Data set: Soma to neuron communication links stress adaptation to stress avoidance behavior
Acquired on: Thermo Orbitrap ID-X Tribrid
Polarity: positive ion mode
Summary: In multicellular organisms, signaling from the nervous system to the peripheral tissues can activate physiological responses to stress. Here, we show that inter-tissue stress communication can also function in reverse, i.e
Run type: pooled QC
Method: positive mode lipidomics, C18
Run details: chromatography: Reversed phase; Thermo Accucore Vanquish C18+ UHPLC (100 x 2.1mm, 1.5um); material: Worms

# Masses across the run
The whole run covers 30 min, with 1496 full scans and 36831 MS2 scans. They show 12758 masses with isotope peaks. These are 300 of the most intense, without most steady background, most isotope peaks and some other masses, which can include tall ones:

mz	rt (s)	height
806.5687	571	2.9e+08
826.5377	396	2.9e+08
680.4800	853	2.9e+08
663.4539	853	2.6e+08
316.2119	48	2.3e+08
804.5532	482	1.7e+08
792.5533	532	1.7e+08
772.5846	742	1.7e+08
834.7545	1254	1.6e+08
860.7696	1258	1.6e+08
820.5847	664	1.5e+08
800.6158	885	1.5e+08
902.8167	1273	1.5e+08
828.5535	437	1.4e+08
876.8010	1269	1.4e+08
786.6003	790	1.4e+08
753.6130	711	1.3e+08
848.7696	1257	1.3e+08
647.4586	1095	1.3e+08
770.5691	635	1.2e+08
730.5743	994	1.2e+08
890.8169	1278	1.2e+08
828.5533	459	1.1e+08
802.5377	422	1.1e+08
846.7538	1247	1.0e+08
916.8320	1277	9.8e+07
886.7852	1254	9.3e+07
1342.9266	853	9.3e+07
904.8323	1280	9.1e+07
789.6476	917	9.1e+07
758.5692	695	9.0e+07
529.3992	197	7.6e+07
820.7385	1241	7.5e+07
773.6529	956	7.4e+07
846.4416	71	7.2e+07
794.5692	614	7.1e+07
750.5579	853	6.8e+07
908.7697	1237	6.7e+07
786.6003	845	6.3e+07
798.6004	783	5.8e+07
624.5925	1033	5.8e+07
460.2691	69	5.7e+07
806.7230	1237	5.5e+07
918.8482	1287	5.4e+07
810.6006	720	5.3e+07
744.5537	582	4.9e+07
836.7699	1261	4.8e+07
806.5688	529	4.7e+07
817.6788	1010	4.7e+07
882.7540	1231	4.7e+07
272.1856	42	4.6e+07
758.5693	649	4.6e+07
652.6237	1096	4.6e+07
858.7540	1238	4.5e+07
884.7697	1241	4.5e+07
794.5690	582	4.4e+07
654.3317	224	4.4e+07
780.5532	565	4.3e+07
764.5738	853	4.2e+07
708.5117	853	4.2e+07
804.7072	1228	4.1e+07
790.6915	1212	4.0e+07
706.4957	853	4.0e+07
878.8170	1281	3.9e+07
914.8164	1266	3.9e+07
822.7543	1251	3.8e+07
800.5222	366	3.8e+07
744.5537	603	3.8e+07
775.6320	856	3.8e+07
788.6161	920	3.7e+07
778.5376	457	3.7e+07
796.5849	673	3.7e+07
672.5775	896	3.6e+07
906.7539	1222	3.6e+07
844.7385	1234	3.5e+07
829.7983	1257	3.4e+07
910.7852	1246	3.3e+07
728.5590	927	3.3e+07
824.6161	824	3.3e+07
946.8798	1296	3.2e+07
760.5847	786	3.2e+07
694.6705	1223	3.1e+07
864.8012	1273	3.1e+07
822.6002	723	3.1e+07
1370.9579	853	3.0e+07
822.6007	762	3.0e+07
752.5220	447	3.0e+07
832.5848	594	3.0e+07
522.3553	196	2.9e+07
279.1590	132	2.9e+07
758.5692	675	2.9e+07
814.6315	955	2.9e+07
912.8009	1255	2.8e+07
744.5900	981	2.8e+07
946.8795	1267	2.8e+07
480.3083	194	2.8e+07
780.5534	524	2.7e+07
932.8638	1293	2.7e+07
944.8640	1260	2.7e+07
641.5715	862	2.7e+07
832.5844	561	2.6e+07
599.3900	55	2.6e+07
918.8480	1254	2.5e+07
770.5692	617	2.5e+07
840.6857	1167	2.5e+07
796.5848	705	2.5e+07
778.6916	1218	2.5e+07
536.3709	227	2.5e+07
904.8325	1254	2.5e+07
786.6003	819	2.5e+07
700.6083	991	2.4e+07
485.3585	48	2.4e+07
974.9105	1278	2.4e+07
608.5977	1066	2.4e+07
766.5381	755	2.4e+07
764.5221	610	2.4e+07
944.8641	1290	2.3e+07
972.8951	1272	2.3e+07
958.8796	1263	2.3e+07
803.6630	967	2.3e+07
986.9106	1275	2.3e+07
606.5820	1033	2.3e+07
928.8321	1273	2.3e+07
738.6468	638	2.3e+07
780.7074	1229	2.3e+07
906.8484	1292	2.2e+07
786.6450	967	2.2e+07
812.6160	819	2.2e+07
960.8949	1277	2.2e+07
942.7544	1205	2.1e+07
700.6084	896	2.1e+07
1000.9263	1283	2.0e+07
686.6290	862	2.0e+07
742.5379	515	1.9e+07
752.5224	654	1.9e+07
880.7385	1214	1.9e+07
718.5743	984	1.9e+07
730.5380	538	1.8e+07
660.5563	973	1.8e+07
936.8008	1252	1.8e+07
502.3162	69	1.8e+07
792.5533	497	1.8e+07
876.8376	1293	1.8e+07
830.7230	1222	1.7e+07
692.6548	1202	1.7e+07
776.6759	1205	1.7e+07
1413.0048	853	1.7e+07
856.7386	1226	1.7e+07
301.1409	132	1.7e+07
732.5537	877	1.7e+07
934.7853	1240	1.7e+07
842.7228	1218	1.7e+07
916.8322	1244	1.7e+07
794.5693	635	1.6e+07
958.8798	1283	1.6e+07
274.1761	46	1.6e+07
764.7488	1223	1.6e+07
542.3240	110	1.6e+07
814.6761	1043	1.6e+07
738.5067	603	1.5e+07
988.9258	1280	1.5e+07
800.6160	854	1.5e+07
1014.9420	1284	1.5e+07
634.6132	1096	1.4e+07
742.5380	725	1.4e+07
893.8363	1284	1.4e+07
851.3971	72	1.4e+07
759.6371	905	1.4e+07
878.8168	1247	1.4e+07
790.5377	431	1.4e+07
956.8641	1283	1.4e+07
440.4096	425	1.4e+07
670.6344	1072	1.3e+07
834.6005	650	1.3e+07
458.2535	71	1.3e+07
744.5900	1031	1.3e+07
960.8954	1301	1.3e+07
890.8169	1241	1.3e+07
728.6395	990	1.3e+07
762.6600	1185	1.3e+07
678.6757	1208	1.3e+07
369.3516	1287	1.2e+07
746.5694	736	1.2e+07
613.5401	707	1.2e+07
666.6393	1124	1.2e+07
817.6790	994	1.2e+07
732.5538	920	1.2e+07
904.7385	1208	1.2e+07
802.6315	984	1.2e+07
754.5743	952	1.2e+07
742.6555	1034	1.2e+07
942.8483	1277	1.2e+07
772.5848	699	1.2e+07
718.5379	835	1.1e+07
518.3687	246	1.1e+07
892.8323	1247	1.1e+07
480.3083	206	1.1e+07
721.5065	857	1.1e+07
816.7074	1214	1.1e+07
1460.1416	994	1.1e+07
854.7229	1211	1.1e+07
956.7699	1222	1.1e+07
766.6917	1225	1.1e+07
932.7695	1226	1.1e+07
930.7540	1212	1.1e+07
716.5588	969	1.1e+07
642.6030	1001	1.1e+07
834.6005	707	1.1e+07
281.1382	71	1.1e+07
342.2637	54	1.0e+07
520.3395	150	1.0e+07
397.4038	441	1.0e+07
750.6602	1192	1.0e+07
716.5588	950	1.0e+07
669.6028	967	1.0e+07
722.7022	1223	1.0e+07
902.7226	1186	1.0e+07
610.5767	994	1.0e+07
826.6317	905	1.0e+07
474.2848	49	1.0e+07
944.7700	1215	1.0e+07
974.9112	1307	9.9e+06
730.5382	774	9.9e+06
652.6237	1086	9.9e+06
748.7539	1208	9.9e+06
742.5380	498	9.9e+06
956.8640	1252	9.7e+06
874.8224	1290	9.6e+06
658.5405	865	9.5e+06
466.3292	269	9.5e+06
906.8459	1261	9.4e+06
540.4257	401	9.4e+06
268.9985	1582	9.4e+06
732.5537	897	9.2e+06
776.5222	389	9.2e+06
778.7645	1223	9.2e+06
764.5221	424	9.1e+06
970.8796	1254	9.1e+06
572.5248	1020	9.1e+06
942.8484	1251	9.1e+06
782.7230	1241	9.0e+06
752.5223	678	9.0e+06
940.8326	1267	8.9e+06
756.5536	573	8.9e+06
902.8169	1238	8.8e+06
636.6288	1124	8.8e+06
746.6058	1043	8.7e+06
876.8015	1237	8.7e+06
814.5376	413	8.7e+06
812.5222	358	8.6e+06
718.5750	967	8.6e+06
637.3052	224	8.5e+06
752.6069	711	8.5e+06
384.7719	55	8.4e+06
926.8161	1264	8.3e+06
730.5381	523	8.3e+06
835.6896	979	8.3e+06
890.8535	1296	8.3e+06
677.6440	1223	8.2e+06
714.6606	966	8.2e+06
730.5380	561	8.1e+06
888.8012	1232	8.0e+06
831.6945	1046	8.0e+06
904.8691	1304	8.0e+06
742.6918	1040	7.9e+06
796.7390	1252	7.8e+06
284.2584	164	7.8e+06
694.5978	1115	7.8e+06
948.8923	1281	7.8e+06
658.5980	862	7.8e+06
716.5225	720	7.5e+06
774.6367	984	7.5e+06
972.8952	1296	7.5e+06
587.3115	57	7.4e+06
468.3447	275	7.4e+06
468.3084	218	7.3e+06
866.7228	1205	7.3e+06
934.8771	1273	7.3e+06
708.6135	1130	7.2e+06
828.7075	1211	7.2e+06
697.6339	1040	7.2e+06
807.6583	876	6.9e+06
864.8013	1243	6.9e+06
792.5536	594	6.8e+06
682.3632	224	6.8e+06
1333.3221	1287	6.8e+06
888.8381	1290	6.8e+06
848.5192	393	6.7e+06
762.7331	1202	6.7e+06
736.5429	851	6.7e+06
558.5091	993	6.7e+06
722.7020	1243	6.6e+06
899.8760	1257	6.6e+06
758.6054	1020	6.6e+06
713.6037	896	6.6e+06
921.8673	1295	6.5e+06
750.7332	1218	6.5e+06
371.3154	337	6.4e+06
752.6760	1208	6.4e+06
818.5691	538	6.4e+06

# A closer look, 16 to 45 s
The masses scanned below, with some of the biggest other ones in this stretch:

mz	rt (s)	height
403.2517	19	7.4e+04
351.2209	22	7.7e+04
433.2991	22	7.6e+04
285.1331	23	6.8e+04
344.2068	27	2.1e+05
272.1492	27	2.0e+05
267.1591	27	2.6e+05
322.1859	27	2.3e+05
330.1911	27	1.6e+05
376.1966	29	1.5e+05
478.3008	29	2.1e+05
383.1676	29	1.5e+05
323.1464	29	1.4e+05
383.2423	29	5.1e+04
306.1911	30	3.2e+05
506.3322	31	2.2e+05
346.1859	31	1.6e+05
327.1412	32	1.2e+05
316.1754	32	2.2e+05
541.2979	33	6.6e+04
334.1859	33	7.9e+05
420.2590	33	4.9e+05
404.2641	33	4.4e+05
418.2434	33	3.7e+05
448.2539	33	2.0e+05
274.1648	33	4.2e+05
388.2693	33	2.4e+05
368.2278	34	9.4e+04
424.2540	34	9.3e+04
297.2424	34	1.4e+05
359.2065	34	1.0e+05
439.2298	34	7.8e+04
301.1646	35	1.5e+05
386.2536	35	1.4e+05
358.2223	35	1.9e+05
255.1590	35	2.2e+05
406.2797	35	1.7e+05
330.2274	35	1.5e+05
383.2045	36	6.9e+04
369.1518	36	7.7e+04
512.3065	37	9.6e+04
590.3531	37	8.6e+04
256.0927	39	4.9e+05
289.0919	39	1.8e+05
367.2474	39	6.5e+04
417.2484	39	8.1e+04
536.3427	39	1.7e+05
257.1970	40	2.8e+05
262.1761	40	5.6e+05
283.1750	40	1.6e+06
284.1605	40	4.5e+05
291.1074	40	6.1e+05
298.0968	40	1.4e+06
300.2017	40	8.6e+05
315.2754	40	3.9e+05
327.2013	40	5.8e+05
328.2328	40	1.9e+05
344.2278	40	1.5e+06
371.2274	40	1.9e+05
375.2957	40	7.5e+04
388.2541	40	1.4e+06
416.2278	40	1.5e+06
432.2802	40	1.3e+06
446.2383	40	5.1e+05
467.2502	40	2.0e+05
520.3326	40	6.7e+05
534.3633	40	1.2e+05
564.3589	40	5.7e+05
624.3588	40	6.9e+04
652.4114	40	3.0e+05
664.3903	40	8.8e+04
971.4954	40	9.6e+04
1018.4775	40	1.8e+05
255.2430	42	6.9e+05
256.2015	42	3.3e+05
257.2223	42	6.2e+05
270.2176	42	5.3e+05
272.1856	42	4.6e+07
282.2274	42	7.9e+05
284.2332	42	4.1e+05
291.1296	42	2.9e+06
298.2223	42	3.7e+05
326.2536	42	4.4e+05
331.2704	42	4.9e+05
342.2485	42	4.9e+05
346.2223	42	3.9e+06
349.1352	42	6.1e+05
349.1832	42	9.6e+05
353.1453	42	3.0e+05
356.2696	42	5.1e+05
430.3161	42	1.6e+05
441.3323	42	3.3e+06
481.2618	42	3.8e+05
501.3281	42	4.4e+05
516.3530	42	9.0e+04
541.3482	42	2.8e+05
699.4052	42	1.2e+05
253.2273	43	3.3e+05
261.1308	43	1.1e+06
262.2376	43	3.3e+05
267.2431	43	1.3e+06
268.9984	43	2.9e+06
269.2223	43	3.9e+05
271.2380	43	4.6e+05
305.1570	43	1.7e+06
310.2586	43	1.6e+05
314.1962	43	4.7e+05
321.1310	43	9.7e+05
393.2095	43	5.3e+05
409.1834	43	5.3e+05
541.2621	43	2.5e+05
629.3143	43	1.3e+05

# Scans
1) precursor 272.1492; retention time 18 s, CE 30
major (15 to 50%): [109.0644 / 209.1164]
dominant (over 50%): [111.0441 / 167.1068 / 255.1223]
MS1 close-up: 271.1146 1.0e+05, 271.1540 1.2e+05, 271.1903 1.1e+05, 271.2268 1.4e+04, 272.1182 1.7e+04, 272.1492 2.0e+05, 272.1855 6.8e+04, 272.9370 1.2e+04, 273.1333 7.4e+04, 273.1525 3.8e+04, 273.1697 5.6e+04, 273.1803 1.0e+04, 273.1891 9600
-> Tentative composition C13H22NO5+.
Peak formulas, by exact mass: 109.0644 C7H9O+; 111.0441 C6H7O2+; 167.1068 C10H15O2+; 209.1164 C12H17O3+ (loss of CH5NO2); 255.1223 C13H19O5+ (loss of NH3)

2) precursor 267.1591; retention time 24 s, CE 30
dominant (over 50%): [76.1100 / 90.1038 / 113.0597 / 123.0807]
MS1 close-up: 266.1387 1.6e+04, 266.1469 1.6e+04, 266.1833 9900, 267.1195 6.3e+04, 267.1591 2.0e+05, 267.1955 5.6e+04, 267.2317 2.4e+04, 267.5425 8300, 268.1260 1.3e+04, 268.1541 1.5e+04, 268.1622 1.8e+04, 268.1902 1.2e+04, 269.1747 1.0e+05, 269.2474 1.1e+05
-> Composition C15H23O4+; not identified further.
Peak formulas, by exact mass: 113.0597 C6H9O2+; 123.0807 C8H11O+

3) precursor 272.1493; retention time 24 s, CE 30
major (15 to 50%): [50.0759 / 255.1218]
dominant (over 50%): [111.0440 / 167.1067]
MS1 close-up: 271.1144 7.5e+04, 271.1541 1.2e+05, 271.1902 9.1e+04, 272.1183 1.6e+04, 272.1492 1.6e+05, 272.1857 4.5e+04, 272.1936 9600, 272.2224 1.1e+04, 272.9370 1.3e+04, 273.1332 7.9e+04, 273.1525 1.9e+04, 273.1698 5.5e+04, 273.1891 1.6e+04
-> Composition C13H22NO5+; not identified further.
Peak formulas, by exact mass: 111.0440 C6H7O2+; 167.1067 C10H15O2+; 255.1218 C13H19O5+ (loss of NH3)

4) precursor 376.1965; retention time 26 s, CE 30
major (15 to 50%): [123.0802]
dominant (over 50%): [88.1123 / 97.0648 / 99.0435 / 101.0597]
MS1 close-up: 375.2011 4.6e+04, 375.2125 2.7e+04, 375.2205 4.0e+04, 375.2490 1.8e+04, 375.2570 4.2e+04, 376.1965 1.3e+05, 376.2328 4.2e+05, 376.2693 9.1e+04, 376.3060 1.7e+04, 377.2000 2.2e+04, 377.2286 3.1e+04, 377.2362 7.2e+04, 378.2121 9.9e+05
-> Composition C17H30NO8+; not identified further.
Peak formulas, by exact mass: 88.1123 C5H14N+; 97.0648 C6H9O+; 99.0435 C5H7O2+; 101.0597 C5H9O2+; 123.0802 C8H11O+

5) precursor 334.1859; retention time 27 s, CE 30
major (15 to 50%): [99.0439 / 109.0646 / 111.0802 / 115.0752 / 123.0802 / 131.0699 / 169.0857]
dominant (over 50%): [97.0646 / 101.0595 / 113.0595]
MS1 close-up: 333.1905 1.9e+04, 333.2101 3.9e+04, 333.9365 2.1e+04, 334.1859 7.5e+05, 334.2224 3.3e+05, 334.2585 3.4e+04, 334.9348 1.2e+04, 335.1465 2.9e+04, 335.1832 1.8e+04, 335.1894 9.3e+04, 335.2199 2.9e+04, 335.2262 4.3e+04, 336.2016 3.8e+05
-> Composition C15H28NO7+; not identified further.
Peak formulas, by exact mass: 97.0646 C6H9O+; 99.0439 C5H7O2+; 101.0595 C5H9O2+; 109.0646 C7H9O+; 111.0802 C7H11O+; 113.0595 C6H9O2+; 115.0752 C6H11O2+; 123.0802 C8H11O+; 131.0699 C6H11O3+; 169.0857 C9H13O3+

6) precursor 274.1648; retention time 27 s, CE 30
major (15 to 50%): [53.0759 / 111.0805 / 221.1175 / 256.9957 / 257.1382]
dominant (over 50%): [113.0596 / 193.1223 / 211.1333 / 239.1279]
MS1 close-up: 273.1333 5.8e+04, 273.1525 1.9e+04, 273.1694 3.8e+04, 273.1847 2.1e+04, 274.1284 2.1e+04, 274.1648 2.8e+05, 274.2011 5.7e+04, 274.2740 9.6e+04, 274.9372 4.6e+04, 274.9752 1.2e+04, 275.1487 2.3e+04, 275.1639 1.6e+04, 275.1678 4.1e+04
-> Likely formula C13H20O5 ([M+NH4]+, ion C13H24NO5+).
Peak formulas, by exact mass: 111.0805 C7H11O+; 113.0596 C6H9O2+; 193.1223 C12H17O2+; 211.1333 C12H19O3+ (loss of CH5NO2); 221.1175 C13H17O3+ (loss of 2 H2O + NH3); 239.1279 C13H19O4+ (loss of H2O + NH3); 257.1382 C13H21O5+ (loss of NH3)

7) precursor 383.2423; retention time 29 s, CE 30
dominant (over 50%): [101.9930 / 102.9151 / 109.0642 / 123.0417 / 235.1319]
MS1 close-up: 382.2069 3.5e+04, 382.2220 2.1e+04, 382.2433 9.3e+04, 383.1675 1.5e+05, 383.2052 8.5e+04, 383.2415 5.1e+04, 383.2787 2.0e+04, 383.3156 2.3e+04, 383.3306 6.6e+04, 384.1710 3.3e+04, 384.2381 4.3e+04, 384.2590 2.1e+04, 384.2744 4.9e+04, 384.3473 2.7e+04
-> Tentative composition C21H35O6+. This ion alone may not settle the call. The spectrum may be mixed.

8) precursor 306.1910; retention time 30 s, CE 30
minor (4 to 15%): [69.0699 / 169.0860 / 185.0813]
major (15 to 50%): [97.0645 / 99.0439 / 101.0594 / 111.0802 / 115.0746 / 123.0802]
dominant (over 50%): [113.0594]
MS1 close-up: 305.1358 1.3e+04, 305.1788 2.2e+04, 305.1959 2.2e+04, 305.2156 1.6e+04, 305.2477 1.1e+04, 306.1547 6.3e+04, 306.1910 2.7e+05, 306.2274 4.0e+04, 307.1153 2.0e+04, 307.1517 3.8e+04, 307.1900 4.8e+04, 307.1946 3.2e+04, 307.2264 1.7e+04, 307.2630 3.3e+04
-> Likely formula C14H24O6 ([M+NH4]+, ion C14H28NO6+).
Peak formulas, by exact mass: 69.0699 C5H9+; 97.0645 C6H9O+; 99.0439 C5H7O2+; 101.0594 C5H9O2+; 111.0802 C7H11O+; 113.0594 C6H9O2+; 115.0746 C6H11O2+; 123.0802 C8H11O+

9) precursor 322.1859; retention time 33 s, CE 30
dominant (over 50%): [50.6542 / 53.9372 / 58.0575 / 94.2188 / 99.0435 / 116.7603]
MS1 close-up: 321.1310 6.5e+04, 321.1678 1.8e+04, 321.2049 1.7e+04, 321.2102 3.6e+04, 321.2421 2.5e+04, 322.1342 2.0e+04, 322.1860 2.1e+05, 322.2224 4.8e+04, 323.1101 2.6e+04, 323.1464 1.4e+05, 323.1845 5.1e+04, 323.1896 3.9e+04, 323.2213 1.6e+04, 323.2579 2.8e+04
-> Tentative composition C14H28NO7+. This scan alone may not settle the call. Some main peaks are unassigned, so the spectrum may be mixed.

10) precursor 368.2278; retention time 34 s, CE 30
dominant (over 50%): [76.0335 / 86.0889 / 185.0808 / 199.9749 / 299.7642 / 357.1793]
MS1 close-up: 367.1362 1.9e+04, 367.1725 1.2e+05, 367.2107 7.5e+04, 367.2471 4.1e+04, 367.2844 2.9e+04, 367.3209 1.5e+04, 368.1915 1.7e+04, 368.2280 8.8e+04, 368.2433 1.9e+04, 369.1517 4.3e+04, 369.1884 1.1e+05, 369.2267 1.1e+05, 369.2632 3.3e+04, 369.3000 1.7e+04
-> Tentative composition C16H34NO8+. This ion alone may not settle the call. Some main peaks are unassigned, so the spectrum may be mixed.

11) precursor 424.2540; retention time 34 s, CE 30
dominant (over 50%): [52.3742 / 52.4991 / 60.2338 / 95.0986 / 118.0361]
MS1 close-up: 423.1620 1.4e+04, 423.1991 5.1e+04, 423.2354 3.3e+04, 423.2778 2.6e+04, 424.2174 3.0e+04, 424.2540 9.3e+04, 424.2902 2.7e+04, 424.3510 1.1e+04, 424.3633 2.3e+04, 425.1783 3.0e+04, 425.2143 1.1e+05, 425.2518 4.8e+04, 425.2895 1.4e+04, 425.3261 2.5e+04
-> Tentative composition C19H38NO9+. This ion alone may not settle the call. Some main peaks are unassigned, so the spectrum may be mixed.

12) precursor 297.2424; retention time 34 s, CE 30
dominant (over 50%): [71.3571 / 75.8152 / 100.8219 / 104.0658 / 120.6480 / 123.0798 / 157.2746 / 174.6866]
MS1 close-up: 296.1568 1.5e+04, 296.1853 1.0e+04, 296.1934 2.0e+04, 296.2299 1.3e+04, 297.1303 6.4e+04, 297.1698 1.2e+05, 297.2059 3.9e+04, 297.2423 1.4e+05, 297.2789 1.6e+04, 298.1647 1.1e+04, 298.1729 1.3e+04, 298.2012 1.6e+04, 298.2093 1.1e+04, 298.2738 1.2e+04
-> Composition C18H33O3+; not identified further. This scan alone may not settle the call. Some main peaks are unassigned, so the spectrum may be mixed. The spectrum may be mixed.

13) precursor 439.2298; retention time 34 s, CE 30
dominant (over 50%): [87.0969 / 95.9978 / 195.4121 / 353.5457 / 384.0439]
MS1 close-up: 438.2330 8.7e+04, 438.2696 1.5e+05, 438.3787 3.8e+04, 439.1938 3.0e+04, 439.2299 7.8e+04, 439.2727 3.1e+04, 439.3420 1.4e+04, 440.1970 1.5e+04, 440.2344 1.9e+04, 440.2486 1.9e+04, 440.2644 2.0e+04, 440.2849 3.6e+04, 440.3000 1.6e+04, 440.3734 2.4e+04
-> Tentative composition C21H36NaO8+. This ion alone may not settle the call. Some main peaks are unassigned, so the spectrum may be mixed. The spectrum may be mixed.

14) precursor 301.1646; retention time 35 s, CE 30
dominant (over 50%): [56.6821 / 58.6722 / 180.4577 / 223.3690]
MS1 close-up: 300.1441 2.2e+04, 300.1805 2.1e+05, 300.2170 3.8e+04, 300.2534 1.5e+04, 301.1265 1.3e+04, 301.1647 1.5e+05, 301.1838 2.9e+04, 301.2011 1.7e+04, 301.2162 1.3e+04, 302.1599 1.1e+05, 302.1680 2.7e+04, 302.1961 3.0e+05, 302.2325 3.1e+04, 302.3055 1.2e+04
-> Tentative composition C15H25O6+. This scan alone may not settle the call. Some main peaks are unassigned, so the spectrum may be mixed.

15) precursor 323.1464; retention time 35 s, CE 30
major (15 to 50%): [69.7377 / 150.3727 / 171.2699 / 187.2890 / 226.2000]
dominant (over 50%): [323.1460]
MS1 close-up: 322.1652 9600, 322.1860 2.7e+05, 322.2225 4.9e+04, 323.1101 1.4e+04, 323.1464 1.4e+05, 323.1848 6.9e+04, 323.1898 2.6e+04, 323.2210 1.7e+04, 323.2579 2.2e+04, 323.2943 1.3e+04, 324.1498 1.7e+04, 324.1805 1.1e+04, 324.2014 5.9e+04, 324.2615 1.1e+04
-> Tentative composition C15H24NaO6+. This ion alone may not settle the call. Some main peaks are unassigned, so the spectrum may be mixed. The spectrum may be mixed.

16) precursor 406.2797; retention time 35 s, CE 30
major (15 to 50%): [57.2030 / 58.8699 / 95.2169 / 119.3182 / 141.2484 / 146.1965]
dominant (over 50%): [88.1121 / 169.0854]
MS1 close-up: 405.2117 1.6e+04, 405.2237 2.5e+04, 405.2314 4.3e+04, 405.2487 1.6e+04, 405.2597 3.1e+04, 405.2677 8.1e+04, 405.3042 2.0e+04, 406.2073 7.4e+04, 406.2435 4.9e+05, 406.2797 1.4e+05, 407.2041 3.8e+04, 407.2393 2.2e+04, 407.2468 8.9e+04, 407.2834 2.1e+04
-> Tentative composition C20H40NO7+. This ion alone may not settle the call. Some main peaks are unassigned, so the spectrum may be mixed. The spectrum may be mixed.

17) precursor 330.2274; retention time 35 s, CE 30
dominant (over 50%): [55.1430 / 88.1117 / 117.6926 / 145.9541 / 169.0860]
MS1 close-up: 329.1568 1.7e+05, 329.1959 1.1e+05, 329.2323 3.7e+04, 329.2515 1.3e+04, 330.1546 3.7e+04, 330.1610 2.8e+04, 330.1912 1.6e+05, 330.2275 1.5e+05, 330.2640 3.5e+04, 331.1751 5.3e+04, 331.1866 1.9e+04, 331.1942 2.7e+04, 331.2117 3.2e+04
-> Tentative composition C17H32NO5+. Some main peaks are unassigned, so the spectrum may be mixed. The spectrum may be mixed.

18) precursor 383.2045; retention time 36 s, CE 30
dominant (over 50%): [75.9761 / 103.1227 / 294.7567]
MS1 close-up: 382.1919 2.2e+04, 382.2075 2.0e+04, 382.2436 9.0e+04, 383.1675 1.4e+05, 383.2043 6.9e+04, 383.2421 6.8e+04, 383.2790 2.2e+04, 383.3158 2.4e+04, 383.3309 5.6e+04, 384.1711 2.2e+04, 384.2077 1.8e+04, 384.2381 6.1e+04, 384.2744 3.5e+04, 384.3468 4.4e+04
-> Composition C18H32NaO7+; not identified further. This ion alone may not settle the call. Some main peaks are unassigned, so the spectrum may be mixed. The spectrum may be mixed.

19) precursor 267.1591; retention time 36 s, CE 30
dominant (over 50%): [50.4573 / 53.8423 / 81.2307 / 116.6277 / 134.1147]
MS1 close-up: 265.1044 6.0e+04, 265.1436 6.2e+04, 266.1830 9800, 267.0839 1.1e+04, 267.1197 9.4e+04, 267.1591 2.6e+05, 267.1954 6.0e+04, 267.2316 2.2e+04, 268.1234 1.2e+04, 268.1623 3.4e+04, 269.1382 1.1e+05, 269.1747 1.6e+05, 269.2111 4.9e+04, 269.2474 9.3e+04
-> Composition C15H23O4+; not identified further. This scan alone may not settle the call. Some main peaks are unassigned, so the spectrum may be mixed.

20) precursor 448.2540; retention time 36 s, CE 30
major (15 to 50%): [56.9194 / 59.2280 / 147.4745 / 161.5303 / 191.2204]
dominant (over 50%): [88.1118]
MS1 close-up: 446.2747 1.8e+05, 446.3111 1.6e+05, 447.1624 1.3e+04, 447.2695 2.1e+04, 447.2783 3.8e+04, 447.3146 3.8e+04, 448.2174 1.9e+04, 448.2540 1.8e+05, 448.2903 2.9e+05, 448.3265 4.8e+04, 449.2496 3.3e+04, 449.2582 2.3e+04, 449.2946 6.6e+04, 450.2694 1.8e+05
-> Tentative composition C21H38NO9+. This ion alone may not settle the call. The spectrum may be mixed.
Peak formulas, by exact mass: 88.1118 C5H14N+

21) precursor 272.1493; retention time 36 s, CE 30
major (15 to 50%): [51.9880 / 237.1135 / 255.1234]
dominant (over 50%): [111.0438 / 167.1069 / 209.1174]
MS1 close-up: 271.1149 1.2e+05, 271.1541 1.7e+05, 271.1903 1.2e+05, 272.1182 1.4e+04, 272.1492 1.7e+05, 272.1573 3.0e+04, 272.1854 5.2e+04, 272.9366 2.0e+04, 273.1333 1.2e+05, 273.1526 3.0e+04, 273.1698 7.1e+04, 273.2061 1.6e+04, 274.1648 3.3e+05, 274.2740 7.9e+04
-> Tentative composition C13H22NO5+.
Peak formulas, by exact mass: 111.0438 C6H7O2+; 167.1069 C10H15O2+; 209.1174 C12H17O3+ (loss of CH5NO2)

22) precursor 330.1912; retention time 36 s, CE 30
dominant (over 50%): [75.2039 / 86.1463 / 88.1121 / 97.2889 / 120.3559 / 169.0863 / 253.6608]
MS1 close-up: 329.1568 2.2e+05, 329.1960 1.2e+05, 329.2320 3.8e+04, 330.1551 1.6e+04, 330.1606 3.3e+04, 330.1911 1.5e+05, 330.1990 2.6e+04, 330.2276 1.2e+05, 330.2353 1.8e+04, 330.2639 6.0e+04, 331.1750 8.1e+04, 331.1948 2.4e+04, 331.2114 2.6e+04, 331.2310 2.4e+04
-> Tentative composition C16H28NO6+. Some main peaks are unassigned, so the spectrum may be mixed. The spectrum may be mixed.

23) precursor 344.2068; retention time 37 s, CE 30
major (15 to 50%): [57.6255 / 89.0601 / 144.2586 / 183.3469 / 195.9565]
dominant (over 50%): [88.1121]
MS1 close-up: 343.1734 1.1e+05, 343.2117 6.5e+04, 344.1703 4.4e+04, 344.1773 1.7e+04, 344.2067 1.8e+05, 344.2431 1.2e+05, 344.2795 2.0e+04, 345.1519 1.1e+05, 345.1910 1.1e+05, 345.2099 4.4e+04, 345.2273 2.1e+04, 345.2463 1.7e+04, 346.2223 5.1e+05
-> Tentative composition C17H30NO6+. This scan alone may not settle the call. The spectrum may be mixed.
Peak formulas, by exact mass: 88.1121 C5H14N+; 89.0601 C4H9O2+

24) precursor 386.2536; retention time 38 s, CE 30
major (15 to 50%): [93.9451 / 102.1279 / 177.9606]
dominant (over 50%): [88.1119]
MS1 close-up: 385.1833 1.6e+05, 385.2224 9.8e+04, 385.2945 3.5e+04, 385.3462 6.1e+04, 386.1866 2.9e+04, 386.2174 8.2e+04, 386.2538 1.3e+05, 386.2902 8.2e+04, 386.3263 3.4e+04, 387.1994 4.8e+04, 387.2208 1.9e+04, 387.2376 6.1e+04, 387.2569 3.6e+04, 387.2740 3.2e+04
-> Tentative composition C20H36NO6+. This scan alone may not settle the call. The spectrum may be mixed.
Peak formulas, by exact mass: 88.1119 C5H14N+; 102.1279 C6H16N+

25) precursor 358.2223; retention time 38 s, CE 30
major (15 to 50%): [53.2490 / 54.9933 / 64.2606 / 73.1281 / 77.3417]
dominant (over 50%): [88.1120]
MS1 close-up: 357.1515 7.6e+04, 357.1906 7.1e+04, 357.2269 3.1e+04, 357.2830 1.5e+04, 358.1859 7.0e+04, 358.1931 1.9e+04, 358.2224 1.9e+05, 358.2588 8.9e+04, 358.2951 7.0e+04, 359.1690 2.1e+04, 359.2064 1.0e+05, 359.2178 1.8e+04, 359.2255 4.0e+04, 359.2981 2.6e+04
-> Tentative composition C18H32NO6+. This scan alone may not settle the call. Some main peaks are unassigned, so the spectrum may be mixed. The spectrum may be mixed.

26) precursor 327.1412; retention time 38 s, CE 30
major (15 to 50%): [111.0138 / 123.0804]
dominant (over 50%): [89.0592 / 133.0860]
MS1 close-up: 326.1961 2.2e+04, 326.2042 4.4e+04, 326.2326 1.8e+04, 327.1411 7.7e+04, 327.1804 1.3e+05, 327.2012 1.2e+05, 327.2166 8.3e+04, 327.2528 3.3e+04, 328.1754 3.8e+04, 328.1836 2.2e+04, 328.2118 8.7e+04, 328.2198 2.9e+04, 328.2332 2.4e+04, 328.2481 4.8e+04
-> Tentative composition C14H24NaO7+. This ion alone may not settle the call. The spectrum may be mixed.
Peak formulas, by exact mass: 89.0592 C4H9O2+; 123.0804 C8H11O+; 133.0860 C6H13O3+

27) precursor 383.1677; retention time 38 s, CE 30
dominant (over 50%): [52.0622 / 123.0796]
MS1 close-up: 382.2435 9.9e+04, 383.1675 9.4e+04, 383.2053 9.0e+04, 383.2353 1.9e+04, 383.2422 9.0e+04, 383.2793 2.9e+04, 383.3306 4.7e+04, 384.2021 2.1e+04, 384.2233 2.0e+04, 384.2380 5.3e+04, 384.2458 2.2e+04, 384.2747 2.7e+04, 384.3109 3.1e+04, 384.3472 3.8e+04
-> Composition C17H28NaO8+; not identified further. This ion alone may not settle the call.
Peak formulas, by exact mass: 123.0796 C8H11O+

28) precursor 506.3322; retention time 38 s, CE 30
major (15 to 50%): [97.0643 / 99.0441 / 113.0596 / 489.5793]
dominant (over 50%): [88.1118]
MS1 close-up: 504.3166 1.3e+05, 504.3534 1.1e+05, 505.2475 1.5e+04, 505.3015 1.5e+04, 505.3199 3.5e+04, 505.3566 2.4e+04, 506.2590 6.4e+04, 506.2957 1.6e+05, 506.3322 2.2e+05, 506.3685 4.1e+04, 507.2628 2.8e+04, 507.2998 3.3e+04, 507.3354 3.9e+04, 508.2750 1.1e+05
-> Candidate ion formulas, none certain: C25H48NO9+, score 0.85. If C25H48NO9+: fragments: 113.0596 C6H9O2+, 99.0441 C5H7O2+, 97.0643 C6H9O+. The spectrum may be mixed.

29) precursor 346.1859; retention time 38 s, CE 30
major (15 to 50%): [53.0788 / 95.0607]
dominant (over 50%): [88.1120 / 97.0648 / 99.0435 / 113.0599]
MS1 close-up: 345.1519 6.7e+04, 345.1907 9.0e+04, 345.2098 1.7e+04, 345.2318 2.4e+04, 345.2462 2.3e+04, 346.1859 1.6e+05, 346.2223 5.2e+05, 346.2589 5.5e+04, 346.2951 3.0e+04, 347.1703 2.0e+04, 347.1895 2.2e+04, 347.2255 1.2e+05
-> Tentative composition C16H28NO7+. This scan alone may not settle the call. The spectrum may be mixed.
Peak formulas, by exact mass: 88.1120 C5H14N+; 97.0648 C6H9O+; 99.0435 C5H7O2+; 113.0599 C6H9O2+

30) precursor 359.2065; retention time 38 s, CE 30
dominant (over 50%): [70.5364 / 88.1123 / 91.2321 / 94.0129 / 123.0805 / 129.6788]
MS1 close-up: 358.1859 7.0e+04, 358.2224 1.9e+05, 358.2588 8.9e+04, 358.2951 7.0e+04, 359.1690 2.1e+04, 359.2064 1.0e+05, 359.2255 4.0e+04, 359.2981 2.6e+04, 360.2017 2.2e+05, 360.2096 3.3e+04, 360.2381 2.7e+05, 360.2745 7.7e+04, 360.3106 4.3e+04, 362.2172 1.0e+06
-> Tentative composition C18H31O7+. This ion alone may not settle the call. Some main peaks are unassigned, so the spectrum may be mixed.

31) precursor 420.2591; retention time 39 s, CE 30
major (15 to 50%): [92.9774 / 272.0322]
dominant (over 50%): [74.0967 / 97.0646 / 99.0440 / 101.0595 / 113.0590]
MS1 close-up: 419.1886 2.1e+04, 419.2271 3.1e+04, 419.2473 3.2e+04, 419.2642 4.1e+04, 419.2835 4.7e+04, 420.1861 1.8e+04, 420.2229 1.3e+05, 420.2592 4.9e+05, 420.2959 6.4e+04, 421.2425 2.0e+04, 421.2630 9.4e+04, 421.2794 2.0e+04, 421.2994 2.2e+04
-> Tentative composition C20H38NO8+. This scan alone may not settle the call.
Peak formulas, by exact mass: 74.0967 C4H12N+; 97.0646 C6H9O+; 99.0440 C5H7O2+; 101.0595 C5H9O2+; 113.0590 C6H9O2+

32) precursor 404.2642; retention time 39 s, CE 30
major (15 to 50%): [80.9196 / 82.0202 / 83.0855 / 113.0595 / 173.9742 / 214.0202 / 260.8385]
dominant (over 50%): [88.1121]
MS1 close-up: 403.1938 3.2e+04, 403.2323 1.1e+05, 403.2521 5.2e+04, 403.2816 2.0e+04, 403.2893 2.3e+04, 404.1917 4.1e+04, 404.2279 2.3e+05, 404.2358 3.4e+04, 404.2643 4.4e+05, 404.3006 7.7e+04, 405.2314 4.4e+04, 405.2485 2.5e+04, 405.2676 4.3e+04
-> Tentative composition C20H38NO7+. This scan alone may not settle the call.
Peak formulas, by exact mass: 83.0855 C6H11+; 88.1121 C5H14N+; 113.0595 C6H9O2+

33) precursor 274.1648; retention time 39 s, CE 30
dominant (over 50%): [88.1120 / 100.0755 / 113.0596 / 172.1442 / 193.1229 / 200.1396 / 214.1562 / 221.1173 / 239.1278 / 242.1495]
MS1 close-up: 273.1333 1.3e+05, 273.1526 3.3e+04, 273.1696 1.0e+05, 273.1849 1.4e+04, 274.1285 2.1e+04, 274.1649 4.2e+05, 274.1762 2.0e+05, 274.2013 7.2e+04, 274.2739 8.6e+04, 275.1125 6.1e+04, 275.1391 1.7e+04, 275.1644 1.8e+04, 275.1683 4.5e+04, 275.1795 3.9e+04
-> Tentative composition C13H24NO5+.
Peak formulas, by exact mass: 88.1120 C5H14N+; 100.0755 C5H10NO+; 113.0596 C6H9O2+; 193.1229 C12H17O2+; 221.1173 C13H17O3+ (loss of 2 H2O + NH3); 239.1278 C13H19O4+ (loss of H2O + NH3)

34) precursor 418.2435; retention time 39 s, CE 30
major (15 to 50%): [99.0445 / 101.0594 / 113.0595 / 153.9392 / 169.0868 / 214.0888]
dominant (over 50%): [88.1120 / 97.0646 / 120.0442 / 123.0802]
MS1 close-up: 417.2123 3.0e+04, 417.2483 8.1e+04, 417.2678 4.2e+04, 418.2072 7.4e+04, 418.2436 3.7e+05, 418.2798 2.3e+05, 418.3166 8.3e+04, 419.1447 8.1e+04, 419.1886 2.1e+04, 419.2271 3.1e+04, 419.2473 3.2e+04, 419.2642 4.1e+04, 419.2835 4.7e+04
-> Tentative composition C20H36NO8+. This scan alone may not settle the call. The spectrum may be mixed.
Peak formulas, by exact mass: 88.1120 C5H14N+; 97.0646 C6H9O+; 99.0445 C5H7O2+; 101.0594 C5H9O2+; 113.0595 C6H9O2+; 120.0442 C7H6NO+; 123.0802 C8H11O+

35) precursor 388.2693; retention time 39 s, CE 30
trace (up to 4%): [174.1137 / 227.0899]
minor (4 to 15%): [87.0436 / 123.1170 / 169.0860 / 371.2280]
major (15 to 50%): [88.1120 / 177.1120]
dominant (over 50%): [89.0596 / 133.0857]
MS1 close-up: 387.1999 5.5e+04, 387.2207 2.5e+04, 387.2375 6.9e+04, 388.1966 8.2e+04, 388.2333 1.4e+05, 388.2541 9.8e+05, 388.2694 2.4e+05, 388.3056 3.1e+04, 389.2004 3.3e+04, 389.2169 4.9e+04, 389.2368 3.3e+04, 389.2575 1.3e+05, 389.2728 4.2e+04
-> Tentative composition C20H38NO6+. This scan alone may not settle the call. The spectrum may be mixed.
Peak formulas, by exact mass: 87.0436 C4H7O2+; 88.1120 C5H14N+; 89.0596 C4H9O2+; 123.1170 C9H15+; 133.0857 C6H13O3+; 169.0860 C9H13O3+; 177.1120 C8H17O4+

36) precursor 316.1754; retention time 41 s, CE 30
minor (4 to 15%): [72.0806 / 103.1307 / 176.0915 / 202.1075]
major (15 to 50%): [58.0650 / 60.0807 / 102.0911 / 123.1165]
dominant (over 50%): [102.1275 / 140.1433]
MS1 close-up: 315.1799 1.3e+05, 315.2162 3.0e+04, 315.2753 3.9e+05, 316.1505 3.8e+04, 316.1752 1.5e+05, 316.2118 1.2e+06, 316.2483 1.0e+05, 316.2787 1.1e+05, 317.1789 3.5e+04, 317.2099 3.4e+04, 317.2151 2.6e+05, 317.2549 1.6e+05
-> Tentative composition C15H26NO6+. The spectrum may be mixed.
Peak formulas, by exact mass: 58.0650 C3H8N+; 60.0807 C3H10N+; 72.0806 C4H10N+; 102.0911 C5H12NO+; 102.1275 C6H16N+; 123.1165 C9H15+; 140.1433 C9H18N+; 176.0915 C7H14NO4+; 202.1075 C9H16NO4+

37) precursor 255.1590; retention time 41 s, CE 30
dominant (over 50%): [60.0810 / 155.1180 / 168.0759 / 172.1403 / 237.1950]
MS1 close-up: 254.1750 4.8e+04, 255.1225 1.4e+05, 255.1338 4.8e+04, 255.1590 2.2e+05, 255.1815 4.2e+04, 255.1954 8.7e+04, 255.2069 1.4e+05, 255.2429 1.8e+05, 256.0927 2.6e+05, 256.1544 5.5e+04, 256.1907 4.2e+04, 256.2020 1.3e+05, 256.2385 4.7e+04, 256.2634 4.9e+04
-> Tentative composition C14H23O4+. This scan alone may not settle the call. The spectrum may be mixed.

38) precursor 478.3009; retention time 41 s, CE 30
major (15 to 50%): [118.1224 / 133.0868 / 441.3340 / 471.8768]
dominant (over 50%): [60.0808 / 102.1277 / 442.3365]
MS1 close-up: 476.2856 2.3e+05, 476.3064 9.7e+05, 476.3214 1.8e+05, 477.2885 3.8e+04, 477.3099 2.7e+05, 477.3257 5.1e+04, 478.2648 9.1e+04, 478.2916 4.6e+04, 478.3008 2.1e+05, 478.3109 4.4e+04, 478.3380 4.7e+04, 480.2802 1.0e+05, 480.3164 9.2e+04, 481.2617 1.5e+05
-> By mass alone: 118.1224 C6H16NO+, 102.1277 C6H16N+, 60.0808 C3H10N+. The spectrum may be mixed.

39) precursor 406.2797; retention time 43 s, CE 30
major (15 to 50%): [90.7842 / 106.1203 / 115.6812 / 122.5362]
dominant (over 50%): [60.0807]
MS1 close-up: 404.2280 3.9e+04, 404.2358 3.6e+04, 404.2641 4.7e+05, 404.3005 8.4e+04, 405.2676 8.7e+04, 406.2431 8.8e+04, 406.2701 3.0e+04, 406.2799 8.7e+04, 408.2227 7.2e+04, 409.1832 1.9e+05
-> Tentative composition C20H40NO7+. This scan alone may not settle the call. Some main peaks are unassigned, so the spectrum may be mixed. The spectrum may be mixed.

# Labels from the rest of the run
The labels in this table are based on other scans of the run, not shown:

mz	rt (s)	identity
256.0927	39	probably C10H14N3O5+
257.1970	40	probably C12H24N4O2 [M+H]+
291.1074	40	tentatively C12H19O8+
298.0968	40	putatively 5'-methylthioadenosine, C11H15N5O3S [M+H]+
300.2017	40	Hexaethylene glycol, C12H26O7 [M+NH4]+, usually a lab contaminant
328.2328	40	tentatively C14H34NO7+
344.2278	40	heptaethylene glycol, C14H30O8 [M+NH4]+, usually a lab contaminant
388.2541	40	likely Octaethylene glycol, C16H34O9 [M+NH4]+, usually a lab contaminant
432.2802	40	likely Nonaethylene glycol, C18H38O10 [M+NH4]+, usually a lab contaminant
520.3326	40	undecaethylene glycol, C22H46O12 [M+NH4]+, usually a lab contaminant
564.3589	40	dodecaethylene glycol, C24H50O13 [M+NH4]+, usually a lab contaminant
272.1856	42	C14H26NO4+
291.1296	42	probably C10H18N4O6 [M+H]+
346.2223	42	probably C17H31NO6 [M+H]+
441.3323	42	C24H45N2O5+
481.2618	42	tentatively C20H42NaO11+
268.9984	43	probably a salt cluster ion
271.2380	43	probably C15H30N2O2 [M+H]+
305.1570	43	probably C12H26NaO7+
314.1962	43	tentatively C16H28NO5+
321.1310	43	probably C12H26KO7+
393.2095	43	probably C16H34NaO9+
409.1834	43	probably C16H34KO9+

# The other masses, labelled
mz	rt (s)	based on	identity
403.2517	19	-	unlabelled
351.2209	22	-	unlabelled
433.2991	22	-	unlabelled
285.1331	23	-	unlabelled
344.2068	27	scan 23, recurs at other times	tentatively C17H30NO6+ (the spectrum may be mixed) (perhaps background, or a peak's tail)
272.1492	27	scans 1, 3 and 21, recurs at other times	tentatively C13H22NO5+ (perhaps background, or a peak's tail)
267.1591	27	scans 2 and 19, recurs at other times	C15H23O4+ (perhaps background, or a peak's tail)
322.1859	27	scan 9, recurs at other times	tentatively C14H28NO7+ (the spectrum may be mixed) (perhaps background, or a peak's tail)
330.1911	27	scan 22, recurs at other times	tentatively C16H28NO6+ (the spectrum may be mixed) (perhaps background, or a peak's tail)
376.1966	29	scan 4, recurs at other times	C17H30NO8+ (perhaps background, or a peak's tail)
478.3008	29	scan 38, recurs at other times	unlabelled (perhaps background, or a peak's tail)
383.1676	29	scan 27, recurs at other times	probably C17H28NaO8+ (perhaps background, or a peak's tail)
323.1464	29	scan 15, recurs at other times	tentatively C15H24NaO6+ (the spectrum may be mixed) (perhaps background, or a peak's tail)
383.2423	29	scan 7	tentatively C21H35O6+ (the spectrum may be mixed)
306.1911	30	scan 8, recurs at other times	probably C14H24O6 [M+NH4]+ (perhaps background, or a peak's tail)
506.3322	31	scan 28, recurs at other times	unlabelled (perhaps background, or a peak's tail)
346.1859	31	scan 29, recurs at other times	tentatively C16H28NO7+ (the spectrum may be mixed) (perhaps background, or a peak's tail)
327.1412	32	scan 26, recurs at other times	tentatively C14H24NaO7+ (the spectrum may be mixed) (perhaps background, or a peak's tail)
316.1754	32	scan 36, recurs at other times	tentatively C15H26NO6+ (the spectrum may be mixed) (perhaps background, or a peak's tail)
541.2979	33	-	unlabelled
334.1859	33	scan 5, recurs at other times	C15H28NO7+ (perhaps background, or a peak's tail)
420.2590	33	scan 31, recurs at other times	tentatively C20H38NO8+ (perhaps background, or a peak's tail)
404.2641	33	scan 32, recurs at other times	tentatively C20H38NO7+ (perhaps background, or a peak's tail)
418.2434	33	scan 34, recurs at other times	tentatively C20H36NO8+ (the spectrum may be mixed) (perhaps background, or a peak's tail)
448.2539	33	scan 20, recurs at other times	tentatively C21H38NO9+ (the spectrum may be mixed) (perhaps background, or a peak's tail)
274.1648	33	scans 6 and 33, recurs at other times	probably C13H20O5 [M+NH4]+ (perhaps background, or a peak's tail)
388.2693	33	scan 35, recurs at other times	tentatively C20H38NO6+ (the spectrum may be mixed) (perhaps background, or a peak's tail)
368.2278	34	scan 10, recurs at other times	tentatively C16H34NO8+ (the spectrum may be mixed) (perhaps background, or a peak's tail)
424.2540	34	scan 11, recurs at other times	tentatively C19H38NO9+ (the spectrum may be mixed) (perhaps background, or a peak's tail)
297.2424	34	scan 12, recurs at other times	probably C18H33O3+ (the spectrum may be mixed) (perhaps background, or a peak's tail)
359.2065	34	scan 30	tentatively C18H31O7+ (the spectrum may be mixed)
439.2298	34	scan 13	tentatively C21H36NaO8+ (the spectrum may be mixed)
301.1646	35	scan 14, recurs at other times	tentatively C15H25O6+ (the spectrum may be mixed) (perhaps background, or a peak's tail)
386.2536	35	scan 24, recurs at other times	tentatively C20H36NO6+ (the spectrum may be mixed) (perhaps background, or a peak's tail)
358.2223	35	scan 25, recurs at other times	tentatively C18H32NO6+ (the spectrum may be mixed) (perhaps background, or a peak's tail)
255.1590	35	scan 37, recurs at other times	tentatively C14H23O4+ (the spectrum may be mixed) (perhaps background, or a peak's tail)
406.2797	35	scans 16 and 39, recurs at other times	tentatively C20H40NO7+ (the spectrum may be mixed) (perhaps background, or a peak's tail)
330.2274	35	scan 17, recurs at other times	tentatively C17H32NO5+ (the spectrum may be mixed) (perhaps background, or a peak's tail)
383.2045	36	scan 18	probably C18H32NaO7+ (the spectrum may be mixed)
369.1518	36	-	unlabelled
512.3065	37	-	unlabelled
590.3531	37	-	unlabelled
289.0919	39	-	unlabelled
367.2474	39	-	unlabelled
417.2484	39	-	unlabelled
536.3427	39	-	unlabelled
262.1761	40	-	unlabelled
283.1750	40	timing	probably [M+H]+ of the molecule that gives 300.2017 (Hexaethylene glycol), usually a lab contaminant
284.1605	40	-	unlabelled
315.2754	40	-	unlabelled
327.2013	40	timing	probably [M+H]+ of the molecule that gives 344.2278 (heptaethylene glycol), usually a lab contaminant
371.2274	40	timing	probably [M+H]+ of the molecule that gives 388.2541 (likely Octaethylene glycol), usually a lab contaminant
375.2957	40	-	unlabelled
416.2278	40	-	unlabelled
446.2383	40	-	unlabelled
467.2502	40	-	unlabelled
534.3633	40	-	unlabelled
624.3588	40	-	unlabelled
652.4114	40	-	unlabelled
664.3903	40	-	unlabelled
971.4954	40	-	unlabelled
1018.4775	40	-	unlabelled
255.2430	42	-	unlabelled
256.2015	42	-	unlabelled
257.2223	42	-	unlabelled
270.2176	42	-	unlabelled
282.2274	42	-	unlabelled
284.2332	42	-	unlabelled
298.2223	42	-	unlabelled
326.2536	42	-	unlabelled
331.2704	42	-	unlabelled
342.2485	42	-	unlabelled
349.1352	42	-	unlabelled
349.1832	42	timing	probably [M+Na]+ of the molecule that gives 344.2278 (heptaethylene glycol), usually a lab contaminant
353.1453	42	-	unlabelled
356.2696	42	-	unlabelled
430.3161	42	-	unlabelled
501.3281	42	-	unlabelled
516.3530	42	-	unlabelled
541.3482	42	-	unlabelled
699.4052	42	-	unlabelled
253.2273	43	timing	probably [M+H-H2O]+ of the molecule that gives 271.2380 (C15H30N2O2)
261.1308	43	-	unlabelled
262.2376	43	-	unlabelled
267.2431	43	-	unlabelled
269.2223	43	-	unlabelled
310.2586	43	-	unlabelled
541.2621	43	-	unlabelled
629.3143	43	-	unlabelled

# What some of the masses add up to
- At 40 s, 3 masses probably come from one molecule, heptaethylene glycol (C14H30O8), usually a lab contaminant: 344.2278 [M+NH4]+, 327.2013 [M+H]+ and 349.1832 [M+Na]+.
- At 40 s, 2 masses probably come from one molecule, likely Octaethylene glycol (C16H34O9), usually a lab contaminant: 388.2541 [M+NH4]+ and 371.2274 [M+H]+.
- At 40 s, 2 masses probably come from one molecule, Hexaethylene glycol (C12H26O7), usually a lab contaminant: 300.2017 [M+NH4]+ and 283.1750 [M+H]+.
- At 43 s, 2 masses probably come from one molecule, C15H30N2O2: 271.2380 [M+H]+ and 253.2273 [M+H-H2O]+.